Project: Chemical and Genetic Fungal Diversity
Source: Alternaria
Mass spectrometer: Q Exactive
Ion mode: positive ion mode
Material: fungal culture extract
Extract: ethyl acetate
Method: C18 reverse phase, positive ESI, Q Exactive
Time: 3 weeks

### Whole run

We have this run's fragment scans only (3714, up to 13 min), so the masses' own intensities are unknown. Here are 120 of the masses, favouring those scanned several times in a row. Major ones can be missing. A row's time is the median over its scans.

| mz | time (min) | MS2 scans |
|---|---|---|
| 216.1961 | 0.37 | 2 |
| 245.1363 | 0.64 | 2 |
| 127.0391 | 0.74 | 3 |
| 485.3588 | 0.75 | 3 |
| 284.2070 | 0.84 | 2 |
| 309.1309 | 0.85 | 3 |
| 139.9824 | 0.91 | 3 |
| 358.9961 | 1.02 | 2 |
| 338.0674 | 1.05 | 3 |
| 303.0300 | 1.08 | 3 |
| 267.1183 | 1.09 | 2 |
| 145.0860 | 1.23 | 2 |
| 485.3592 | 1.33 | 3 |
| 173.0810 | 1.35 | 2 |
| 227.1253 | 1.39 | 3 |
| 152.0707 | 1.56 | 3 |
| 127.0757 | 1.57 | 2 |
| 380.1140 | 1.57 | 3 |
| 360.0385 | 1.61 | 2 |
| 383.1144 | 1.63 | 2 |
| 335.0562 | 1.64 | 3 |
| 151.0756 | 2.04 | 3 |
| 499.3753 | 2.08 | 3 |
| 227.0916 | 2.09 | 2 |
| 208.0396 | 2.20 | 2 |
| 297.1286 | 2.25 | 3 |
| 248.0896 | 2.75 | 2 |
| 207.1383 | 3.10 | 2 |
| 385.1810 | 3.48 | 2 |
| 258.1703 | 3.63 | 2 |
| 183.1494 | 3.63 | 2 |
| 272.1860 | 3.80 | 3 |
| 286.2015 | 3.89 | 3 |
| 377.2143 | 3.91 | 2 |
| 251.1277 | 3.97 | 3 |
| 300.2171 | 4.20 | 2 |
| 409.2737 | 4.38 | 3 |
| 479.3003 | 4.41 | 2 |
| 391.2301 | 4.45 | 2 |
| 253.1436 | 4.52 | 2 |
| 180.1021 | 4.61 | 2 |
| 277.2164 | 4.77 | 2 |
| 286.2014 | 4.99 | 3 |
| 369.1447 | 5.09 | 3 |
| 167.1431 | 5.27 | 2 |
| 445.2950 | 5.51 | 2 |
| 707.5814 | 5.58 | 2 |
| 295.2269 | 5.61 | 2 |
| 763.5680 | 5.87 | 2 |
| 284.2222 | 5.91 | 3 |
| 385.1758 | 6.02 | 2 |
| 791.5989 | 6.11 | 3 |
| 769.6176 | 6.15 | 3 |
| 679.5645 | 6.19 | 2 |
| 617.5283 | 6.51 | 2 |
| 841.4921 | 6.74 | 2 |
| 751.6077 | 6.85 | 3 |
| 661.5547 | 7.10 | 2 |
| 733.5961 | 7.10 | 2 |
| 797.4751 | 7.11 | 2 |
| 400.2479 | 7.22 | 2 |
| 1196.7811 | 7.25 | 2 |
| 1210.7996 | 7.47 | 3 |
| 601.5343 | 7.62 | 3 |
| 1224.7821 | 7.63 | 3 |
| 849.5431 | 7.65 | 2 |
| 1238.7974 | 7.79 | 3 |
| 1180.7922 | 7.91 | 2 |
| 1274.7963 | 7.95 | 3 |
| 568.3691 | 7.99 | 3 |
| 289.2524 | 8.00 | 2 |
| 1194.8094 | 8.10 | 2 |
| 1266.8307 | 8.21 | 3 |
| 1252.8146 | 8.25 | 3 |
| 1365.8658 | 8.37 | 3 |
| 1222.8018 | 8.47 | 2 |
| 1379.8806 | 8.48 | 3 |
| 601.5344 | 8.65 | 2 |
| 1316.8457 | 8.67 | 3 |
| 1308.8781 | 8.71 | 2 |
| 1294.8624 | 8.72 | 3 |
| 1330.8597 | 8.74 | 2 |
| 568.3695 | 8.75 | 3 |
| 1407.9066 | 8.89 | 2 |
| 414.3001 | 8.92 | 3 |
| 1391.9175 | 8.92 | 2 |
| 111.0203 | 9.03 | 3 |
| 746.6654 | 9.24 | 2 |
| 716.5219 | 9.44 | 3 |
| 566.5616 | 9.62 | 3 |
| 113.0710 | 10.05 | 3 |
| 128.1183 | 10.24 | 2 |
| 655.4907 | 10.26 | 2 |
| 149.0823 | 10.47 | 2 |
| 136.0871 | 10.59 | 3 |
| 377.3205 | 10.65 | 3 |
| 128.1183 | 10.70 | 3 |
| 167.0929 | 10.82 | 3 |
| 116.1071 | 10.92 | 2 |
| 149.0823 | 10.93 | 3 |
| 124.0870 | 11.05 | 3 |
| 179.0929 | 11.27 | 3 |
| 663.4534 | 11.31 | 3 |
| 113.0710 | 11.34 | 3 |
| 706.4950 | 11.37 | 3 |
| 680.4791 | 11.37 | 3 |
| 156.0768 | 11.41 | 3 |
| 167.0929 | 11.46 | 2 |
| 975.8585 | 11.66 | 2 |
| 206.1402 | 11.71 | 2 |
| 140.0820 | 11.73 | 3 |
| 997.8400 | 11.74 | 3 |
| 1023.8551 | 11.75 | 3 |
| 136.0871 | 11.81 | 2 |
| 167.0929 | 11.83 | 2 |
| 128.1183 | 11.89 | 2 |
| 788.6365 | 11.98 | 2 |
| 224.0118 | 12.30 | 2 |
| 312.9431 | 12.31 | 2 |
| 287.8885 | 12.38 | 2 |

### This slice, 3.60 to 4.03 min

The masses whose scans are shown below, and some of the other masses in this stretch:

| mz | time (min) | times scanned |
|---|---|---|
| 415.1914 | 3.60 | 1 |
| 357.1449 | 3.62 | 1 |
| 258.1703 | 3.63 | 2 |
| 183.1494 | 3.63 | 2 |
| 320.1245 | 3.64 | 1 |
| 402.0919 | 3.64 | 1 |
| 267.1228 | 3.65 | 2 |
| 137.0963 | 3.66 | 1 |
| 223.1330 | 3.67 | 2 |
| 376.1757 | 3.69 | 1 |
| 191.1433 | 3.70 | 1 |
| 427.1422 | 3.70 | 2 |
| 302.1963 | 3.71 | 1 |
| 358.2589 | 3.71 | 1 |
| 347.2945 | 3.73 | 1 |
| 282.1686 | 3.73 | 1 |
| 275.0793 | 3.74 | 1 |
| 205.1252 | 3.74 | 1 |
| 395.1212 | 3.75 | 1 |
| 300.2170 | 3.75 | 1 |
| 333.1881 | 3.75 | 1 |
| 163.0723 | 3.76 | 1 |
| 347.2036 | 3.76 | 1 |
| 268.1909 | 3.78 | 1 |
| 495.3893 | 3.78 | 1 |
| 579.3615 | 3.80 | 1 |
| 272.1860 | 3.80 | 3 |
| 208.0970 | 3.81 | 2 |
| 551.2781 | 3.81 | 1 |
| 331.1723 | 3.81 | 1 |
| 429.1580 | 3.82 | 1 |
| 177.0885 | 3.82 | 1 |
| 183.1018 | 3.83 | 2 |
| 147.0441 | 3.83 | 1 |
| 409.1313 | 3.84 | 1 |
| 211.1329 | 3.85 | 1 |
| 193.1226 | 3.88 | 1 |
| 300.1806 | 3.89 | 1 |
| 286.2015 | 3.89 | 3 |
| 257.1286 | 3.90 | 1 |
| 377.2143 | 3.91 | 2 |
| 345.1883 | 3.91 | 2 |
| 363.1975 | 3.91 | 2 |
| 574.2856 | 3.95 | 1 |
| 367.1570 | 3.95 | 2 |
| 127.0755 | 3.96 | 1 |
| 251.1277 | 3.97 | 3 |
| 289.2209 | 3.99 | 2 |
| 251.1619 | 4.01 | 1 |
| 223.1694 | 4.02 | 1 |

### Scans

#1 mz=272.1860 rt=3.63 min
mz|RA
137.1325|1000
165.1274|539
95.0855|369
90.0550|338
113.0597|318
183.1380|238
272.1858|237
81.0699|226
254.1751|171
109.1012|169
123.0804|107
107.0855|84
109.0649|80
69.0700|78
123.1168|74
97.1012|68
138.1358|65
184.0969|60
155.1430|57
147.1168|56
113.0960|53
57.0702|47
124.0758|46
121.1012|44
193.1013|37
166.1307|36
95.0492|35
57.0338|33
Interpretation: Composition C14H26NO4+; not identified further. (p = 0.99)

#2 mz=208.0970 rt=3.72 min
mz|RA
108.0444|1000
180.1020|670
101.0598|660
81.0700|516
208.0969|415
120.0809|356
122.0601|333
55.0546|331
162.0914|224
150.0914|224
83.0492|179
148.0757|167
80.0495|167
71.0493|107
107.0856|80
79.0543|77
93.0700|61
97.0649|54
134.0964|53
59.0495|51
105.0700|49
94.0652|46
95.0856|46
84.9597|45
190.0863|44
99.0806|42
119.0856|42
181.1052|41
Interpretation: Fragments: 180.1020 C10H14NO2+, 108.0444 C6H6NO+, 101.0598 C5H9O2+, 81.0700 C6H9+. Composition C11H14NO3+; not identified further. (p = 0.93)

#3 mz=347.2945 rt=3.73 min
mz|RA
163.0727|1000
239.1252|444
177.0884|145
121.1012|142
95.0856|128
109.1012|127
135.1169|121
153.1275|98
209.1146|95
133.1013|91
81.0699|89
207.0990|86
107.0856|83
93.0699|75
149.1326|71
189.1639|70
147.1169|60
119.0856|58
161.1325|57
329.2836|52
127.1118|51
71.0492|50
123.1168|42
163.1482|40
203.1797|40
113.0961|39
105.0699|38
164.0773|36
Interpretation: Composition C23H39O2+; not identified further. Some main peaks are unassigned, so the spectrum may be mixed.

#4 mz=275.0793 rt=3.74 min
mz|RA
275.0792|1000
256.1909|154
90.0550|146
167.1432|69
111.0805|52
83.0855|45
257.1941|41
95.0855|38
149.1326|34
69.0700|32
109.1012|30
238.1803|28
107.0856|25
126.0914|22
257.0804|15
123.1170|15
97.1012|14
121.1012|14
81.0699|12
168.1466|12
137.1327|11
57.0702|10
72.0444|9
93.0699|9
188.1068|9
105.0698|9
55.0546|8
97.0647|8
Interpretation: By mass alone: 111.0805 C7H11O+, 95.0855 C7H11+, 90.0550 C3H8NO2+, 83.0855 C6H11+, 69.0700 C5H9+.

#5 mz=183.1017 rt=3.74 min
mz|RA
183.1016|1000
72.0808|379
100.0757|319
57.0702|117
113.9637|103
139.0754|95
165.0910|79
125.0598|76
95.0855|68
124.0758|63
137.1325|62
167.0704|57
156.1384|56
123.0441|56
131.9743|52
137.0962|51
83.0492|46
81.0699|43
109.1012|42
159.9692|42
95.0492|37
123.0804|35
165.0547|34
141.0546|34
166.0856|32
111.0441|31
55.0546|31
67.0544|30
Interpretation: Peaks explained: 165.0910 C10H13O2+, 139.0754 C8H11O2+, 57.0702 C4H9+. Composition C10H15O3+; not identified further.

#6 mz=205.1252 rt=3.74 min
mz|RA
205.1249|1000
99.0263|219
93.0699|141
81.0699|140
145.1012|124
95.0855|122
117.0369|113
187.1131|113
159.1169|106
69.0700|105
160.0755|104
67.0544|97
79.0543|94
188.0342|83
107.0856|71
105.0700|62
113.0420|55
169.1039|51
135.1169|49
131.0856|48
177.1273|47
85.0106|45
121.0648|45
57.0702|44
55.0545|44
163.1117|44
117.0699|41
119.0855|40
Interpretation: Ranked ion formulas (unconfirmed): C10H21O2S+ 0.53. If right, neutral C10H20O2S, [M+H]+. Neutral losses: 2 H2O to 169.1039. By mass alone: 69.0700 C5H9+, 57.0702 C4H9+, 55.0545 C4H7+.

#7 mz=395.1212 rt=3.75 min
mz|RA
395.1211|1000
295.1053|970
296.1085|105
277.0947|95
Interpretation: C19H20N2NaO6+; most likely C19H20N2O6 as [M+Na]+. No structure assigned. (p = 0.86).
Possible structures for C19H20N2O6 [M+Na]+ (probability): COC(=O)CC(=O)N1C(=O)C2C(Cc3cccc4c3C2(O)C(=O)N4)C1(C)C (in silico) 0.17; not listed 0.83

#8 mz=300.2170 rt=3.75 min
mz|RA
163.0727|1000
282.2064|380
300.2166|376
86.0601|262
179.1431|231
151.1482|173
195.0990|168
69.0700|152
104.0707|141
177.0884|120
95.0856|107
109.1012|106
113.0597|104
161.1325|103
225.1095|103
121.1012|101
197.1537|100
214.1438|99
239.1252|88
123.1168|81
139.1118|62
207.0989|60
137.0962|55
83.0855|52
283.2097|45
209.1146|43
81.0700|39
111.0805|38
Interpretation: Composition C16H30NO4+; not identified further. This scan alone may not settle the call. (p = 0.94)

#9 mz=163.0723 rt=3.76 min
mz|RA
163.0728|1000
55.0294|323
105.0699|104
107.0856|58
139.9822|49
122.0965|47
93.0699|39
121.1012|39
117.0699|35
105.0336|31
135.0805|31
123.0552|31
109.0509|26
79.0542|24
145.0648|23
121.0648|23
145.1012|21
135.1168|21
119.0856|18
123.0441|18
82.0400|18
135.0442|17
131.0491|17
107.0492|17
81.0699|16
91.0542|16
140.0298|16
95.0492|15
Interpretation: By mass alone: 123.0552 C6H7N2O+, 109.0509 C4H5N4+, 107.0856 C8H11+, 93.0699 C7H9+, 55.0294 C2H3N2+.

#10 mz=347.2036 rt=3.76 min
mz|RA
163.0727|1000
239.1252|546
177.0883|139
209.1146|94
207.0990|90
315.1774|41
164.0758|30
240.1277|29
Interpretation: [M+H]+ of C13H26N6O5; best candidate, uncertain: COCNc1nc(N(COC)COC)nc(N(COC)COC)n1. (p = 0.69). Likely class: Triazines.
Possible structures for C13H26N6O5 [M+H]+ (probability): COCNc1nc(N(COC)COC)nc(N(COC)COC)n1 0.69; not listed 0.31

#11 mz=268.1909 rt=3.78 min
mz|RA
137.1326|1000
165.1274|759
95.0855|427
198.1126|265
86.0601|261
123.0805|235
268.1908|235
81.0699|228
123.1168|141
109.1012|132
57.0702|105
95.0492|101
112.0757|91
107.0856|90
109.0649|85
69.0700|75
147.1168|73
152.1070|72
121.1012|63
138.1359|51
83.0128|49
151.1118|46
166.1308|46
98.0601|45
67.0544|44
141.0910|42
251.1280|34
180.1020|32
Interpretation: Composition C15H26NO3+; not identified further. (p = 1.00)

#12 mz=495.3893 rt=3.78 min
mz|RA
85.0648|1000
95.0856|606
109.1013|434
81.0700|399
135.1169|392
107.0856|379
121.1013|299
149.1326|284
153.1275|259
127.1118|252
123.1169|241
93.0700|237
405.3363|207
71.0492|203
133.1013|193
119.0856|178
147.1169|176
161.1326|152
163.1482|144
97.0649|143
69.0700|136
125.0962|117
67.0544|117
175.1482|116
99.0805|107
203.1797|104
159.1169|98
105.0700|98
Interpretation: Ranked ion formulas (unconfirmed): C26H55O8+ 0.81. If right, neutral C26H54O8, [M+H]+. By mass alone: 109.1013 C8H13+, 107.0856 C8H11+, 95.0856 C7H11+, 85.0648 C5H9O+, 81.0700 C6H9+.

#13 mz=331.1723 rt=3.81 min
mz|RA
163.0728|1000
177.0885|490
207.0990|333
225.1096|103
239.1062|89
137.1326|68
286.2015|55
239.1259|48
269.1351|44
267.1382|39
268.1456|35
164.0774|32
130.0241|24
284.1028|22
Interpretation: Best ion formula, uncertain: C12H23N6O5+. (p = 0.78).
Possible structures (probability): COCN(COC)c1nc(NC=O)nc(N(COC)COC)n1 as [M+H]+ 0.08; COCN(CO)c1nc(N(CO)COC)nc(N(CO)COC)n1 as [M+H-H2O]+ 0.06; COCN(CO)c1nc(N(CO)CO)nc(N(COC)COC)n1 as [M+H-H2O]+ 0.03; not listed 0.83

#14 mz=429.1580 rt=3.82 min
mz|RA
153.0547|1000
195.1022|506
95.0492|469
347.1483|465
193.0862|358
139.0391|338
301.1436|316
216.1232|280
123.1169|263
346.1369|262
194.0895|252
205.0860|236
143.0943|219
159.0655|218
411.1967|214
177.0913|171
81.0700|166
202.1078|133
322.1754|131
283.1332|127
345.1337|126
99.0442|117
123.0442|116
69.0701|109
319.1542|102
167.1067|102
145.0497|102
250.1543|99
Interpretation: By mass alone: 159.0655 C7H11O4+, 153.0547 C8H9O3+, 139.0391 C7H7O3+, 95.0492 C6H7O+, 81.0700 C6H9+.

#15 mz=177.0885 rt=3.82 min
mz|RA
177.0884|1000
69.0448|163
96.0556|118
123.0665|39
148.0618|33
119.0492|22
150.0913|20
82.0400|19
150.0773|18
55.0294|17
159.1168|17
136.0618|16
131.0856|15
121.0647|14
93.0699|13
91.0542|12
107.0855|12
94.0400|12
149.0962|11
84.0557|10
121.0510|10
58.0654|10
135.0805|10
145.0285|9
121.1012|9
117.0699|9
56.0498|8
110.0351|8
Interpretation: Best ion formula, uncertain: C7H9N6+. (p = 0.81)

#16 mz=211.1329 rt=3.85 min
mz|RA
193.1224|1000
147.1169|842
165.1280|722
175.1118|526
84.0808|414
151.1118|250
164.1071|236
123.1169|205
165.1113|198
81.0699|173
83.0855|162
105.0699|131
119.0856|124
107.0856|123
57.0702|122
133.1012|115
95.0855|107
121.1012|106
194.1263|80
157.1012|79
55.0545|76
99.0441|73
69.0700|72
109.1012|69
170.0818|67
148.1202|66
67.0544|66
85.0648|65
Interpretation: Neutral losses: H2O to 193.1224, 2 H2O to 175.1118, CH2O2 to 165.1280, C2H4O2 to 151.1118. By mass alone: 165.1280 C11H17O+, 164.1071 C10H14NO+, 151.1118 C10H15O+, 83.0855 C6H11+, 81.0699 C6H9+.

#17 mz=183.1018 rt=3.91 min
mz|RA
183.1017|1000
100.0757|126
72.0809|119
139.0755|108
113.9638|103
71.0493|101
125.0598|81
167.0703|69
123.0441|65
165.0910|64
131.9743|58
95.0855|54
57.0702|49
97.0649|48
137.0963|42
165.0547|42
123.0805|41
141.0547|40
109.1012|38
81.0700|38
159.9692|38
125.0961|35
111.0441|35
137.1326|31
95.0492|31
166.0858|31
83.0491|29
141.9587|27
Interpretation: Fragments: 139.0755 C8H11O2+, 125.0598 C7H9O2+, 71.0493 C4H7O+. Composition C10H15O3+; not identified further. (p = 0.98)

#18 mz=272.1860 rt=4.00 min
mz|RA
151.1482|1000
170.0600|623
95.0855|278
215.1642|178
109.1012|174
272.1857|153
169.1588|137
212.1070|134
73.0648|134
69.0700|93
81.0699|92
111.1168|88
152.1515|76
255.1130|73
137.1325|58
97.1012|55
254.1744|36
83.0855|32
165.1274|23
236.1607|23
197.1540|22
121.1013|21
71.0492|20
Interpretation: Assigned ions: 215.1642 C12H23O3+, 151.1482 C11H19+, 95.0855 C7H11+. Composition C14H26NO4+; not identified further. (p = 1.00)

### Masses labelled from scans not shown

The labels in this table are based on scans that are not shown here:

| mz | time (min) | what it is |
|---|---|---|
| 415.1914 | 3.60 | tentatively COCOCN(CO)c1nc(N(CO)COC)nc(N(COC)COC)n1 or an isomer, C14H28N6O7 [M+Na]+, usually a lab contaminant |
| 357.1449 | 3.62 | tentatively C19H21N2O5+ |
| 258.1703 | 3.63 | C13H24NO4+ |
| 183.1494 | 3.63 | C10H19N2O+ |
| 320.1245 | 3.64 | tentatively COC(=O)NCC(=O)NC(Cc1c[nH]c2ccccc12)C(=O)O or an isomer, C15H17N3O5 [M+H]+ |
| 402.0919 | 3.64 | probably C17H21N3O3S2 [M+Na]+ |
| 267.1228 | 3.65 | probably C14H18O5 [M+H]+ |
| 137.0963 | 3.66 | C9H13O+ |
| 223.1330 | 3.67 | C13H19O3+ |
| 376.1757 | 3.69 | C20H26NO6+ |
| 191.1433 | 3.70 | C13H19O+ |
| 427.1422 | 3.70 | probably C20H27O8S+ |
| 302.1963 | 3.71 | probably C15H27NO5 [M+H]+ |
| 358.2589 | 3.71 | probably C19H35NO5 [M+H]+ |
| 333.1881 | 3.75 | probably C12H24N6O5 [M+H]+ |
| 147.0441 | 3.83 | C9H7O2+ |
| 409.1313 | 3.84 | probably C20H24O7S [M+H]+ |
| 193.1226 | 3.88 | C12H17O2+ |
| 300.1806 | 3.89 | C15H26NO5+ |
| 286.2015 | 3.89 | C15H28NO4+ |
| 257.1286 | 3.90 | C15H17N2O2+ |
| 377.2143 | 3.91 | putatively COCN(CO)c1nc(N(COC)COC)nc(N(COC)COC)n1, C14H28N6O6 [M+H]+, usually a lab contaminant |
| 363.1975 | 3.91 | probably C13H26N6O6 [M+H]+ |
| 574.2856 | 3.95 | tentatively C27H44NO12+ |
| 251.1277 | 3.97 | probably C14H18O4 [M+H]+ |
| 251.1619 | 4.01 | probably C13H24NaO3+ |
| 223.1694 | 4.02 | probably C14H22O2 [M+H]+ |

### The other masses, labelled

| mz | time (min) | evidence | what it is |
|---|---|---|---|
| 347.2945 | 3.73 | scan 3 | probably C23H39O2+ (the spectrum may be mixed) |
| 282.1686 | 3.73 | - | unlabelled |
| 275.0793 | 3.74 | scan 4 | unlabelled |
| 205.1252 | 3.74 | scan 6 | unlabelled |
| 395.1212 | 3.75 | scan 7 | probably C19H20N2O6 [M+Na]+ |
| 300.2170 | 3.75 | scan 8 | probably C16H30NO4+ |
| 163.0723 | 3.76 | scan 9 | unlabelled |
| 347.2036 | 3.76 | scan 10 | tentatively COCNc1nc(N(COC)COC)nc(N(COC)COC)n1, C13H26N6O5 [M+H]+, usually a lab contaminant |
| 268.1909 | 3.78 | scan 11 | C15H26NO3+ |
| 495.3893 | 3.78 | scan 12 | unlabelled |
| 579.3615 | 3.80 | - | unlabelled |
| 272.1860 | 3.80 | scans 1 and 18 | C14H26NO4+ |
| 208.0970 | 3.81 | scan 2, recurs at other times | C11H14NO3+ (perhaps background, or a peak's tail) |
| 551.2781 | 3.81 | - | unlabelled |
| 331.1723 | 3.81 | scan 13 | tentatively C12H23N6O5+ |
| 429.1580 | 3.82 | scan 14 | unlabelled |
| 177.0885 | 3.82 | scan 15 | tentatively C7H9N6+ |
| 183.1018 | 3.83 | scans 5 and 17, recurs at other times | probably C10H15O3+ (perhaps background, or a peak's tail) |
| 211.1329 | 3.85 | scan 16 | unlabelled |
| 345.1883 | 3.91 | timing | probably [M+H-H2O]+ of the molecule that gives 363.1975 (C13H26N6O6) |
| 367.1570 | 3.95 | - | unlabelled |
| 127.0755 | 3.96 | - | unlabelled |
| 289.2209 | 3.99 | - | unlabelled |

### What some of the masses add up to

- At 3.91 min, 2 masses probably come from one molecule, C13H26N6O6: 363.1975 [M+H]+ and 345.1883 [M+H-H2O]+.